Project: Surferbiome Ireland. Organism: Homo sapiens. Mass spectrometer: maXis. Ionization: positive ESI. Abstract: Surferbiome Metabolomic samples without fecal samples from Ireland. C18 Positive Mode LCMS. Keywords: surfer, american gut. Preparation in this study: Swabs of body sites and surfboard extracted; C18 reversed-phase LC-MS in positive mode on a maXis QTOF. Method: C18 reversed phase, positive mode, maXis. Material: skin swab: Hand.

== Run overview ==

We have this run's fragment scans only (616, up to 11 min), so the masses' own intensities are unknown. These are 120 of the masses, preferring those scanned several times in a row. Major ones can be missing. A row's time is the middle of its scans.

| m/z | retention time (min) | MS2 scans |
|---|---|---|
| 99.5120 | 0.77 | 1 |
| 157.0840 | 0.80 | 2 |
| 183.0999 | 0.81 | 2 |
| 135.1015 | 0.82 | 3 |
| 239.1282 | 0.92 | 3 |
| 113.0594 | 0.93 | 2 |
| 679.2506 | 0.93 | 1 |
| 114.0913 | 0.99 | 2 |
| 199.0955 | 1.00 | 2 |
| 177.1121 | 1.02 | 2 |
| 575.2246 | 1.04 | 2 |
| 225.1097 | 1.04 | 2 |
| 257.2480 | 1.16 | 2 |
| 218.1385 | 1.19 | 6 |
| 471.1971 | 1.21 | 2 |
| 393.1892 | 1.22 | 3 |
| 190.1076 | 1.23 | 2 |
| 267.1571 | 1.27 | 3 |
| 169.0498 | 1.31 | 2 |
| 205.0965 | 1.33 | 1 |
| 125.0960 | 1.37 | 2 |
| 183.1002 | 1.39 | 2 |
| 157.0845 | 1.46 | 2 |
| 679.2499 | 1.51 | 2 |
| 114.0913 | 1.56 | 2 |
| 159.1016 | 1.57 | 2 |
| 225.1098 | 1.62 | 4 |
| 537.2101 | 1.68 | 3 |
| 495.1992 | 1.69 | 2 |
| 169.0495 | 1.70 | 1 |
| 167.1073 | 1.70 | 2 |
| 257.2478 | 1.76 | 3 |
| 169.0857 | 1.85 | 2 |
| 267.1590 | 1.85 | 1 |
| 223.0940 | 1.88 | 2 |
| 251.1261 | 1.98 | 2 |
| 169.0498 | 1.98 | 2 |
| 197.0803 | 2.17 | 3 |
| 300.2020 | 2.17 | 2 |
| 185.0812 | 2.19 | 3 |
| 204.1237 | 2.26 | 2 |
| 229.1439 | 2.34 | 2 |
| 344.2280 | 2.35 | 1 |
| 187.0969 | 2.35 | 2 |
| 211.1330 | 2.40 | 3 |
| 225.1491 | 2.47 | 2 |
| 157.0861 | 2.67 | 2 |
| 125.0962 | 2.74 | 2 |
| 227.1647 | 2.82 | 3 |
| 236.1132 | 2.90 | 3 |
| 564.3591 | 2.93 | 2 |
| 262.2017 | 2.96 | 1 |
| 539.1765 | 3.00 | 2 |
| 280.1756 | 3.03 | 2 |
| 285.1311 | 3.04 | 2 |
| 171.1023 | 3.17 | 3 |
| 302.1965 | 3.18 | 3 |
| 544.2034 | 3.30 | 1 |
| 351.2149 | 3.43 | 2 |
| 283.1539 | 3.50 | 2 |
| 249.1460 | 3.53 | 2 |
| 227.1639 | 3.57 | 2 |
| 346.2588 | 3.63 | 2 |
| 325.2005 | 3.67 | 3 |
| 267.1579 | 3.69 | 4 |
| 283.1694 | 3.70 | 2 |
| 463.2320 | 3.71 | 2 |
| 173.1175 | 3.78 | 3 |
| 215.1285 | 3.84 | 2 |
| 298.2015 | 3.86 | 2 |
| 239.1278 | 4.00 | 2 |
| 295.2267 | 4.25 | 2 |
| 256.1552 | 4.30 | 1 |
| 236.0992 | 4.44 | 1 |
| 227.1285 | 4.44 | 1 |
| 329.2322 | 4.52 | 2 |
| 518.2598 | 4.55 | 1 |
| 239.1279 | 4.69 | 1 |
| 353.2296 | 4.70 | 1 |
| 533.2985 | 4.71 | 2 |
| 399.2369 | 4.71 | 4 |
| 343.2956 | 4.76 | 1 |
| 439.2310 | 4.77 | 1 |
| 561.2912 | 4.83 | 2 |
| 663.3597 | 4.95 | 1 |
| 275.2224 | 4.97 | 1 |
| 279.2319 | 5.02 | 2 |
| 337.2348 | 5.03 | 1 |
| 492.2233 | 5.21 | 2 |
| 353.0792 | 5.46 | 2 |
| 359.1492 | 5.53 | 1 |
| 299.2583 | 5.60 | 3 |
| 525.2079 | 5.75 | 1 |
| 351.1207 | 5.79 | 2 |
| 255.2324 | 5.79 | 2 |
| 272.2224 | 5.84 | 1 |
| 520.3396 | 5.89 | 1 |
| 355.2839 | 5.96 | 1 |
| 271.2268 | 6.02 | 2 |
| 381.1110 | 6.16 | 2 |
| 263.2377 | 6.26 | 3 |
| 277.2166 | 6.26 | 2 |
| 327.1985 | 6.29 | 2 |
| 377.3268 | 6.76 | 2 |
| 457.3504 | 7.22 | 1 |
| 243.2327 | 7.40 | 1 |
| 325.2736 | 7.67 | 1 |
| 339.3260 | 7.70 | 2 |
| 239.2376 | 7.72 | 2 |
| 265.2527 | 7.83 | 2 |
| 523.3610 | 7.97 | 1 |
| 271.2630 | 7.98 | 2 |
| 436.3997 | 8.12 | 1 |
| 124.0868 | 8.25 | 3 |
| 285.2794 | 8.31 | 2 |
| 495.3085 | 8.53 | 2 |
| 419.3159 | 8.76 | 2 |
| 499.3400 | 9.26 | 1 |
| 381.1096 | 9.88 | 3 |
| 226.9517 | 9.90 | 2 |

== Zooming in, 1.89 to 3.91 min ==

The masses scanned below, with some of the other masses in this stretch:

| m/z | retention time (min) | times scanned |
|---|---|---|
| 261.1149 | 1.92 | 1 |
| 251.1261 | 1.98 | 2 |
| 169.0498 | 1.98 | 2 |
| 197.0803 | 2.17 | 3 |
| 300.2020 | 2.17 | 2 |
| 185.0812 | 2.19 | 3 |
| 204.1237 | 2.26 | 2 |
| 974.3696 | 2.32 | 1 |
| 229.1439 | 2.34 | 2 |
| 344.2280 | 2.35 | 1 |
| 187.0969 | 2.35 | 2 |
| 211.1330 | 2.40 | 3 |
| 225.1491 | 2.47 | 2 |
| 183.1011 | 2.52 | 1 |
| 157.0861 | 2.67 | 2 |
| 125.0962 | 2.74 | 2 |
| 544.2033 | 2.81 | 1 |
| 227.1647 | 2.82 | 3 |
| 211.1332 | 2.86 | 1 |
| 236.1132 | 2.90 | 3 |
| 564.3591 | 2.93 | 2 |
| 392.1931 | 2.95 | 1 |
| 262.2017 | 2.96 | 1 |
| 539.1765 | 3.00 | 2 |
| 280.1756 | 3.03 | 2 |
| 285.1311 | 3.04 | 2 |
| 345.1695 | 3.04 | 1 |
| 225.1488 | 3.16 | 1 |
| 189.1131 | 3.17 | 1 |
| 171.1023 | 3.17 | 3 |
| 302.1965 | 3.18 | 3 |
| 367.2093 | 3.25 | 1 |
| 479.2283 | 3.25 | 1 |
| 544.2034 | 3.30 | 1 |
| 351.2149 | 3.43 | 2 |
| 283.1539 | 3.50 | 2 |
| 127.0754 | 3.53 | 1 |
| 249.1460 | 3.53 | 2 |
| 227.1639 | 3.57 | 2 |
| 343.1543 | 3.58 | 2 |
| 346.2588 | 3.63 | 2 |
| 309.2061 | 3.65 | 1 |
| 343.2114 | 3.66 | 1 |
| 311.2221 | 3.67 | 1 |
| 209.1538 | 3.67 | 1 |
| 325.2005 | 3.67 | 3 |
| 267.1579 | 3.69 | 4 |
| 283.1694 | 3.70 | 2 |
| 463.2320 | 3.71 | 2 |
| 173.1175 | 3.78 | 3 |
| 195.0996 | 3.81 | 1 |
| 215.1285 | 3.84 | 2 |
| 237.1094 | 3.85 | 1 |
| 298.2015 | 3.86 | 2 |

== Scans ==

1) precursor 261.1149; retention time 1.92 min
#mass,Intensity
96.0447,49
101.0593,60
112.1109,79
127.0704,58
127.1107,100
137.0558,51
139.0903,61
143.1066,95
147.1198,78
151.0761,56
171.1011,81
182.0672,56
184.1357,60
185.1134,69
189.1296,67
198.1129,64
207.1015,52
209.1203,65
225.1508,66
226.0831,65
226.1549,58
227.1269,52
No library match. Formula: undetermined. Precursor loses H2S to 227.1269.

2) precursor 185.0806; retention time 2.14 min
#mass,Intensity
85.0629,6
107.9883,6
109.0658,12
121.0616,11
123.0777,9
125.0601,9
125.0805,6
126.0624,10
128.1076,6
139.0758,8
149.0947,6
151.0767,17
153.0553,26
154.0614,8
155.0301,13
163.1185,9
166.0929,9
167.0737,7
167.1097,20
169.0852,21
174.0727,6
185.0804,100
Composition C9H13O4+; not identified further.

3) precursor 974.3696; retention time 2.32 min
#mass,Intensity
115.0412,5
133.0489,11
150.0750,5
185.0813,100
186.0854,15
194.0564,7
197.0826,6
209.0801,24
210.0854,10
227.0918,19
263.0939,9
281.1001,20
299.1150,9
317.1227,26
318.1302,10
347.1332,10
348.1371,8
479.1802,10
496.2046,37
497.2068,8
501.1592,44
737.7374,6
[2M+NH4]+ of C20H30O13; probably Kelampayoside A, COc1cc(OC2OC(COC3OCC(O)(CO)C3O)C(O)C(O)C2O)cc(OC)c1OC or a near isomer. (p = 0.81). Class: Organooxygen compounds. Another ion of the same compound would help confirm this.
Annotated peaks: m/z 133.0489 C5H9O4+; m/z 150.0750 C5H12NO4+; m/z 185.0813 C9H13O4+; m/z 209.0801 C11H13O4+; m/z 227.0918 C11H15O5+; m/z 317.1227 C14H21O8+; m/z 347.1332 C15H23O9+; m/z 348.1371 C25H18NO+; m/z 479.1802 C38H23+; m/z 501.1592 C22H29O13+

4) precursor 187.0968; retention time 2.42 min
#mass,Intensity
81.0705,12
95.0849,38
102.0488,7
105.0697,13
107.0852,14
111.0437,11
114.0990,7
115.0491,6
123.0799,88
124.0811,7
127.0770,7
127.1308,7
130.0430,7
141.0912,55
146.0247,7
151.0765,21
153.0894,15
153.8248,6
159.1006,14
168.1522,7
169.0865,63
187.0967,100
Likely formula C9H14O4 ([M+H]+, ion C9H15O4+). (p = 0.88).
Annotated peaks: m/z 81.0705 C6H9+; m/z 95.0849 C7H11+ (C2H4O4 lost); m/z 105.0697 C8H9+; m/z 107.0852 C8H11+ (CH4O4 lost); m/z 111.0437 C6H7O2+ (C3H8O2 lost); m/z 123.0799 C8H11O+ (CH2O2 + H2O lost); m/z 141.0912 C8H13O2+ (CH2O2 lost); m/z 159.1006 C8H15O3+ (CO lost); m/z 169.0865 C9H13O3+ (H2O lost); m/z 187.0967 precursor

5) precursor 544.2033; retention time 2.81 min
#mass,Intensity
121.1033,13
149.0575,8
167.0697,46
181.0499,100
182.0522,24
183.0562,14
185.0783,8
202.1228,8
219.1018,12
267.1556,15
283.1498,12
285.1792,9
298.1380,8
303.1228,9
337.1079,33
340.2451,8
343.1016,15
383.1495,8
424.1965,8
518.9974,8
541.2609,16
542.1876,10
Tentative composition C24H34NO13+. (p = 0.84).
Annotated peaks: m/z 167.0697 C9H11O3+; m/z 181.0499 C9H9O4+; m/z 202.1228 C13H16NO+; m/z 219.1018 C13H15O3+; m/z 283.1498 C22H19+; m/z 303.1228 C17H19O5+; m/z 343.1016 C15H19O9+; m/z 383.1495 C22H23O6+; m/z 424.1965 C21H30NO8+

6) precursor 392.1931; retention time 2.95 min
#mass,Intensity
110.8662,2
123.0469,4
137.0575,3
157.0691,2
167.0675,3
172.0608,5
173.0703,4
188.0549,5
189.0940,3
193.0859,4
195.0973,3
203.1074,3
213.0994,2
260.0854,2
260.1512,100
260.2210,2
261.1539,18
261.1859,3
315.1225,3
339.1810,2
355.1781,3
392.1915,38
Likely formula C18H25N5O5 ([M+H]+, ion C18H26N5O5+). (p = 0.91).
Annotated peaks: m/z 188.0549 C7H10NO5+; m/z 193.0859 C11H13O3+; m/z 260.1512 C13H18N5O+; m/z 392.1915 precursor
Possible structures for C18H25N5O5 [M+H]+ (probability): CCCCCC(O)c1cnc2c3ncn(C4OC(CO)C(O)C4O)c3ncn12 (in silico) 0.19; CCCCCC(O)C#Cc1nc(N)c2ncn(C3OC(CO)C(O)C3O)c2n1 0.12; something else 0.69

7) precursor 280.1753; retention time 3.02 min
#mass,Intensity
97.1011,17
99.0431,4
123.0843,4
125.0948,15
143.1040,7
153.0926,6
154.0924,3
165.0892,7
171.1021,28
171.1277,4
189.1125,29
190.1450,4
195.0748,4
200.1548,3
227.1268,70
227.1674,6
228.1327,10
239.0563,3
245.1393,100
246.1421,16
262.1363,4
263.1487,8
Likely formula C12H22O6 ([M+NH4]+, ion C12H26NO6+). (p = 0.95).
Annotated peaks: m/z 97.1011 C7H13+; m/z 171.1021 C9H15O3+; m/z 189.1125 C9H17O4+ (C3H9NO2 lost); m/z 227.1268 C12H19O4+ (2 H2O + NH3 lost); m/z 245.1393 C12H21O5+ (H2O + NH3 lost); m/z 263.1487 C12H23O6+ (NH3 lost)

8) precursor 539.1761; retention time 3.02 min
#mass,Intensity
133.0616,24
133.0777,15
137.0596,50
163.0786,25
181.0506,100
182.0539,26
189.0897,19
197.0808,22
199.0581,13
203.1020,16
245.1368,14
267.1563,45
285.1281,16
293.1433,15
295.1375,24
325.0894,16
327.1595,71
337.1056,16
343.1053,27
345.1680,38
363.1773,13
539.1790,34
Tentative composition C25H31O13+. (p = 0.64).
Annotated peaks: m/z 137.0596 C8H9O2+; m/z 181.0506 C9H9O4+; m/z 197.0808 C10H13O4+; m/z 245.1368 C12H21O5+; m/z 285.1281 C21H17O+; m/z 295.1375 C12H23O8+; m/z 327.1595 C20H23O4+; m/z 345.1680 C20H25O5+; m/z 539.1790 precursor

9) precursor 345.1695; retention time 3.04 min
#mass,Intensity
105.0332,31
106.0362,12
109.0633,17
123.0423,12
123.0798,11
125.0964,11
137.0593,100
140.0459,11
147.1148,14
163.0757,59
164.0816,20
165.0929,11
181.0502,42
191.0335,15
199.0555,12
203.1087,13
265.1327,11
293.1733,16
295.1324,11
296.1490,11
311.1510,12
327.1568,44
Composition C20H25O5+; not identified further. (p = 1.00).
Annotated peaks: m/z 105.0332 C7H5O+; m/z 123.0798 C8H11O+; m/z 125.0964 C8H13O+; m/z 137.0593 C8H9O2+; m/z 140.0459 C7H8O3+•; m/z 163.0757 C10H11O2+; m/z 181.0502 C9H9O4+; m/z 191.0335 C10H7O4+; m/z 295.1324 C19H19O3+
Possible structures (probability): Secoisolariciresinol, COc1cc(CC(CO)C(CO)Cc2ccc(O)c(OC)c2)ccc1O as [M+H-H2O]+ 0.16; CC=Cc1ccc(OC(C)C(O)c2ccc(O)c(OC)c2)c(OC)c1 as [M+H]+ 0.09; COC1=CC(=CC(C)C(C)C(O)c2ccc(O)c(OC)c2)C=CC1=O as [M+H]+ 0.06; 3,4-Divanillyltetrahydrofuran, COc1cc(CC2COCC2Cc2ccc(O)c(OC)c2)ccc1O as [M+H]+ 0.04; C=CCC1CC2(C(C)Cc3ccc(OC)c(O)c3)OCOC2=CC1=O as [M+H]+ 0.03; something else 0.62

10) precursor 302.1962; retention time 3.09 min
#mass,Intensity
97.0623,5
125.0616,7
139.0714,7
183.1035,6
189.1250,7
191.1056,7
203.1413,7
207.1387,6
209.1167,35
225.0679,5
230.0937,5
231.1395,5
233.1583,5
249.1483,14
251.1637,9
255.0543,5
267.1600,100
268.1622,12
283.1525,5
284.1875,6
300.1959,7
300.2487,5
Composition C15H28NO5+; not identified further. (p = 0.99).
Annotated peaks: m/z 191.1056 C12H15O2+; m/z 207.1387 C13H19O2+; m/z 209.1167 C12H17O3+; m/z 249.1483 C15H21O3+ (2 H2O + NH3 lost); m/z 267.1600 C15H23O4+ (H2O + NH3 lost); m/z 284.1875 C15H26NO4+ (H2O lost)

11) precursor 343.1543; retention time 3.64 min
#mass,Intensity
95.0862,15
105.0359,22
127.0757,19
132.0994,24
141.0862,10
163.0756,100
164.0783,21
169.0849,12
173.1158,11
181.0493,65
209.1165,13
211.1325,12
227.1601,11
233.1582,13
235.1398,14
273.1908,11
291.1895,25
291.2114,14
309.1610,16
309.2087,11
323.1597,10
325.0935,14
[M+H]+ of C20H22O5; a weak lead is Di(propylene glycol) dibenzoate, CC(COCC(C)OC(=O)c1ccccc1)OC(=O)c1ccccc1 or something close to it. (p = 0.57).
Annotated peaks: m/z 95.0862 C7H11+; m/z 127.0757 C7H11O2+; m/z 163.0756 C10H11O2+; m/z 169.0849 C9H13O3+; m/z 181.0493 C9H9O4+; m/z 209.1165 C12H17O3+; m/z 211.1325 C12H19O3+
Possible structures for C20H22O5 [M+H]+ (probability): Di(propylene glycol) dibenzoate, CC(COCC(C)OC(=O)c1ccccc1)OC(=O)c1ccccc1 0.43; 3-(3-benzoyloxypropoxy)propyl benzoate, O=C(OCCCOCCCOC(=O)c1ccccc1)c1ccccc1 0.12; 2-(2-benzoyloxypropoxy)propyl benzoate, CC(COC(=O)c1ccccc1)OCC(C)OC(=O)c1ccccc1 0.06; something else 0.39

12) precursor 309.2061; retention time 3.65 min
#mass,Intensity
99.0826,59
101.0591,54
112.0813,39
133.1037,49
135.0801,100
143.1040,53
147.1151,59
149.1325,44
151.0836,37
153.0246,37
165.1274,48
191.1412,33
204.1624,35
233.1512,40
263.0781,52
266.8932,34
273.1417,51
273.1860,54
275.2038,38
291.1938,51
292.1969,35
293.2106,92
Composition C18H29O4+; not identified further. Much of the strong signal is not assigned to this ion.

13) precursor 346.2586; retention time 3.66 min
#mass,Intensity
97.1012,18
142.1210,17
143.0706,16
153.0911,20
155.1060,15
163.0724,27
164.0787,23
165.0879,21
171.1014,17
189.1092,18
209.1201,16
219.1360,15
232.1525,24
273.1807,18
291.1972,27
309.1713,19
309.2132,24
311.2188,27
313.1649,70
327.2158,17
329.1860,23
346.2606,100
Tentative composition C18H36NO5+. A better scan would help confirm this. Much of the strong signal is not assigned to this ion.

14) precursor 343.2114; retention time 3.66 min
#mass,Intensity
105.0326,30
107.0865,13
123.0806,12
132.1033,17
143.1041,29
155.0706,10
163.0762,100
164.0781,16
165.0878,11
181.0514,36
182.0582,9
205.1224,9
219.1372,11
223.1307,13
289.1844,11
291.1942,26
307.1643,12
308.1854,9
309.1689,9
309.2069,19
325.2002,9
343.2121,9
Tentative composition C18H31O6+. Another ion of the same compound would help confirm this.

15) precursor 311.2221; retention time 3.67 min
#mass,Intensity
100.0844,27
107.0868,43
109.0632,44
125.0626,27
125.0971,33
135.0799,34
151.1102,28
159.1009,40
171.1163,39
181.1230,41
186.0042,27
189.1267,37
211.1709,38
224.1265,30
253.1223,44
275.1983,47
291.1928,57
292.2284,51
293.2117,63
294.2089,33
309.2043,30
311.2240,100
Tentative composition C18H31O4+. A better scan would help confirm this.

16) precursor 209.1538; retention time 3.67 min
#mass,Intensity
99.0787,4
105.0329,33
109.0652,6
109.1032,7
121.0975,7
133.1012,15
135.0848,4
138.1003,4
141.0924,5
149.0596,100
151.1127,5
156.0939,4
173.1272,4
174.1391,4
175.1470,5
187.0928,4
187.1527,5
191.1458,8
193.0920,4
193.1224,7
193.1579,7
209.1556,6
Composition C13H21O2+; not identified further. Much of the strong signal is not assigned to this ion.

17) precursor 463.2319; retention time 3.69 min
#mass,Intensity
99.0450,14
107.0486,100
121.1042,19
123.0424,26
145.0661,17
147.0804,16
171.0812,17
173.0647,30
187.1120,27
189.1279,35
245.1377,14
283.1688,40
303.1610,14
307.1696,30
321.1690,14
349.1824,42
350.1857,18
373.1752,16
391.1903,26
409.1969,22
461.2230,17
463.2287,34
[M+H]+ of C25H34O8; a weak lead is OCC1OC(OC(CCCCc2ccc(O)cc2)CCc2ccc(O)cc2)C(O)C(O)C1O or something close to it. (p = 0.57).
Annotated peaks: m/z 99.0450 C5H7O2+; m/z 107.0486 C7H7O+; m/z 147.0804 C10H11O+; m/z 171.0812 C12H11O+; m/z 187.1120 C13H15O+; m/z 189.1279 C13H17O+; m/z 245.1377 C12H21O5+; m/z 283.1688 C19H23O2+; m/z 303.1610 C18H23O4+; m/z 321.1690 C18H25O5+; m/z 391.1903 C25H27O4+
Possible structures for C25H34O8 [M+H]+ (probability): OCC1OC(OC(CCCCc2ccc(O)cc2)CCc2ccc(O)cc2)C(O)C(O)C1O 0.14; OCC1OC(Oc2ccc(CCCCC(O)CCc3ccc(O)cc3)cc2)C(O)C(O)C1O 0.03; something else 0.83

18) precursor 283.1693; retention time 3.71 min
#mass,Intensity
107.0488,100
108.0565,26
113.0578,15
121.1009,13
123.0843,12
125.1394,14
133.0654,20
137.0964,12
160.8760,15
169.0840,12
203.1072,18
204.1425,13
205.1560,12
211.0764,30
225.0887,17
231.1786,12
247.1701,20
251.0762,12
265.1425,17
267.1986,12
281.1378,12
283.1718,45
Tentative composition C19H23O2+.

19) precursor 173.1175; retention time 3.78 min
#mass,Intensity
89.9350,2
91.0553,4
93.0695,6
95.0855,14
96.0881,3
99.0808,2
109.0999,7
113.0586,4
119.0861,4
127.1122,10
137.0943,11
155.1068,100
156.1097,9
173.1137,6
Likely formula C9H16O3 ([M+H]+, ion C9H17O3+). (p = 0.95).
Annotated peaks: m/z 93.0695 C7H9+; m/z 95.0855 C7H11+ (C2H6O3 lost); m/z 127.1122 C8H15O+ (CH2O2 lost); m/z 155.1068 C9H15O2+ (H2O lost)
Possible structures for C9H16O3 [M+H]+ (probability): 4-oxononanoic acid, CCCCCC(=O)CCC(=O)O 0.20; 6-(2-hydroxybutyl)oxan-2-one, CCC(O)CC1CCCC(=O)O1 0.06; something else 0.74

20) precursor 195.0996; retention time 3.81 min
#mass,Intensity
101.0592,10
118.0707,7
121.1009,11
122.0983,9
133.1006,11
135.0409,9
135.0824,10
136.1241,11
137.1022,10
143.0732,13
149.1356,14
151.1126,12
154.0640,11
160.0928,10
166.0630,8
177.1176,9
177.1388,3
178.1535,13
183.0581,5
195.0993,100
Appears at about the same time as scan 19, and the two masses fit one molecule, C9H16O3, as [M+H]+ there and [M+Na]+ here. That would make the ion C9H16NaO3+.

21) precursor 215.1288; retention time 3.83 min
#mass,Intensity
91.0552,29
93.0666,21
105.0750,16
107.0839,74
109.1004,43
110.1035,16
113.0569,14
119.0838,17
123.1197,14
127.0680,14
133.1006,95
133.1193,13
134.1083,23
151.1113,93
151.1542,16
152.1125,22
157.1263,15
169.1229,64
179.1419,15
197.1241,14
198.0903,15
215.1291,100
Composition C11H19O4+; not identified further.

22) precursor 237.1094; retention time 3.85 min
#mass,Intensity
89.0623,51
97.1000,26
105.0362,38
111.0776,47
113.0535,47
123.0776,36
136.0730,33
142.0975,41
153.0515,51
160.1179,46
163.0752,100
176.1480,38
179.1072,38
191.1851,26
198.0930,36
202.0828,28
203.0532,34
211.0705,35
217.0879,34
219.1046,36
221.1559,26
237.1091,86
Composition C11H18NaO4+; not identified further. Another ion of the same compound would help confirm this.

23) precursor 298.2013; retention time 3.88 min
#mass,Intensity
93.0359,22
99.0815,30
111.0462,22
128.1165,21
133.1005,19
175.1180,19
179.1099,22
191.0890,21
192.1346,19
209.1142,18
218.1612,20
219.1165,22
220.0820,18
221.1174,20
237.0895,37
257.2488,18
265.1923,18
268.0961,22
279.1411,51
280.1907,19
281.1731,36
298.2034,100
Tentative composition C16H28NO4+. Much of the strong signal is not assigned to this ion.

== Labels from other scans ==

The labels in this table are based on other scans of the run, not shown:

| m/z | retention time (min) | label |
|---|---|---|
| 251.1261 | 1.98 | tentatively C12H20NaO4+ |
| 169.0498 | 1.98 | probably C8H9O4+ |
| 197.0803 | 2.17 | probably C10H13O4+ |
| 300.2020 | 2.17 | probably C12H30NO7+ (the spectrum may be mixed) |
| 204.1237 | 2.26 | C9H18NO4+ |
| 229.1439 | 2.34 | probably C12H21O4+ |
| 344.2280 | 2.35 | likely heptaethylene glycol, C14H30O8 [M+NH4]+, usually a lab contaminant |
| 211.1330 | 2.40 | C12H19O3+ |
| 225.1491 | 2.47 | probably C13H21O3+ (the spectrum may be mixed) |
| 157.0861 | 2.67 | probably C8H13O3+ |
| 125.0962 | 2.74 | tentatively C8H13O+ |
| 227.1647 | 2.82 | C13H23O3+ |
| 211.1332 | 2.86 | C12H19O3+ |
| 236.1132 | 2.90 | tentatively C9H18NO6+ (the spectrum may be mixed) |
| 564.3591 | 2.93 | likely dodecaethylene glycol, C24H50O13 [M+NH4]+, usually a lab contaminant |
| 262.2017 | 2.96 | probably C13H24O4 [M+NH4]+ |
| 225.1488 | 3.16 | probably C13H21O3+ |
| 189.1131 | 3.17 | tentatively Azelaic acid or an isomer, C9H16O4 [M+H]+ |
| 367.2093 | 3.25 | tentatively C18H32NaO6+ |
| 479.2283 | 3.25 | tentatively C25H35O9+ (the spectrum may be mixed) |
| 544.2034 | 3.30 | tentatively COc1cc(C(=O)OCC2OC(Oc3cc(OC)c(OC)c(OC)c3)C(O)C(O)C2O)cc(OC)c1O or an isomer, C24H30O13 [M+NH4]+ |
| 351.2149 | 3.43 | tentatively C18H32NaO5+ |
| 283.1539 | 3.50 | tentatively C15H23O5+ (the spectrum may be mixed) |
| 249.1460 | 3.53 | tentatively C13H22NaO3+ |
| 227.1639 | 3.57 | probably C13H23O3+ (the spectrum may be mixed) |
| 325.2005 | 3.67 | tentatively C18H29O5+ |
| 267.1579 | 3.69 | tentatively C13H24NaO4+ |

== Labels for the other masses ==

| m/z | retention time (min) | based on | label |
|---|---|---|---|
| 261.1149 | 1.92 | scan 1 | unassigned |
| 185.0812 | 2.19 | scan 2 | probably C9H13O4+ |
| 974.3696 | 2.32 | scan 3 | likely Kelampayoside A or an isomer, C20H30O13 [2M+NH4]+ |
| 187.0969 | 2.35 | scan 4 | probably C9H14O4 [M+H]+ |
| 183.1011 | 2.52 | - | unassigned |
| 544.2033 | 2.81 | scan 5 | tentatively C24H34NO13+ |
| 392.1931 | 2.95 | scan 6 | probably C18H25N5O5 [M+H]+ |
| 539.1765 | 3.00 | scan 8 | tentatively C25H31O13+ |
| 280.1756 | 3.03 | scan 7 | probably C12H22O6 [M+NH4]+ |
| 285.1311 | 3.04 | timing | probably [M+Na]+ of the molecule that gives 280.1756 (C12H22O6) |
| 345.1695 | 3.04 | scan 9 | C20H25O5+ |
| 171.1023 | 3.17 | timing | probably [M+H-H2O]+ of the molecule that gives 189.1131 (tentatively Azelaic acid or an isomer) |
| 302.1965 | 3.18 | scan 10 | C15H28NO5+ |
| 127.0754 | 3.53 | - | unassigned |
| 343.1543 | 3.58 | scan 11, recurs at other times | tentatively Di(propylene glycol) dibenzoate or an isomer, C20H22O5 [M+H]+, usually a lab contaminant (perhaps background, or a peak's tail) |
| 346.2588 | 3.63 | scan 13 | tentatively C18H36NO5+ (the spectrum may be mixed) |
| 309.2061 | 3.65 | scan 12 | probably C18H29O4+ (the spectrum may be mixed) |
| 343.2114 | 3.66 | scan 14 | tentatively C18H31O6+ |
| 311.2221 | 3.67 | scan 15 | tentatively C18H31O4+ |
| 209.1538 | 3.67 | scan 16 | probably C13H21O2+ (the spectrum may be mixed) |
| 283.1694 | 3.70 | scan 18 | tentatively C19H23O2+ |
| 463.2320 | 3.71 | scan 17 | tentatively OCC1OC(OC(CCCCc2ccc(O)cc2)CCc2ccc(O)cc2)C(O)C(O)C1O or an isomer, C25H34O8 [M+H]+ |
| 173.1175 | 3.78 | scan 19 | probably C9H16O3 [M+H]+ |
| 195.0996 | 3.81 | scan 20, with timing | probably [M+Na]+ of the molecule that gives 173.1175 (C9H16O3) |
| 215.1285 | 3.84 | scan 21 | probably C11H19O4+ |
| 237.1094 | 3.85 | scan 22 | probably C11H18NaO4+ |
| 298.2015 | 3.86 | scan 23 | tentatively C16H28NO4+ (the spectrum may be mixed) |

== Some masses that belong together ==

- At 3.03 min, 2 masses probably come from one molecule, C12H22O6: 280.1756 [M+NH4]+ and 285.1311 [M+Na]+.
- At 3.17 min, 2 masses probably come from one molecule, tentatively Azelaic acid or an isomer (C9H16O4): 189.1131 [M+H]+ and 171.1023 [M+H-H2O]+.
- At 3.78 min, 2 masses probably come from one molecule, C9H16O3: 173.1175 [M+H]+ and 195.0996 [M+Na]+.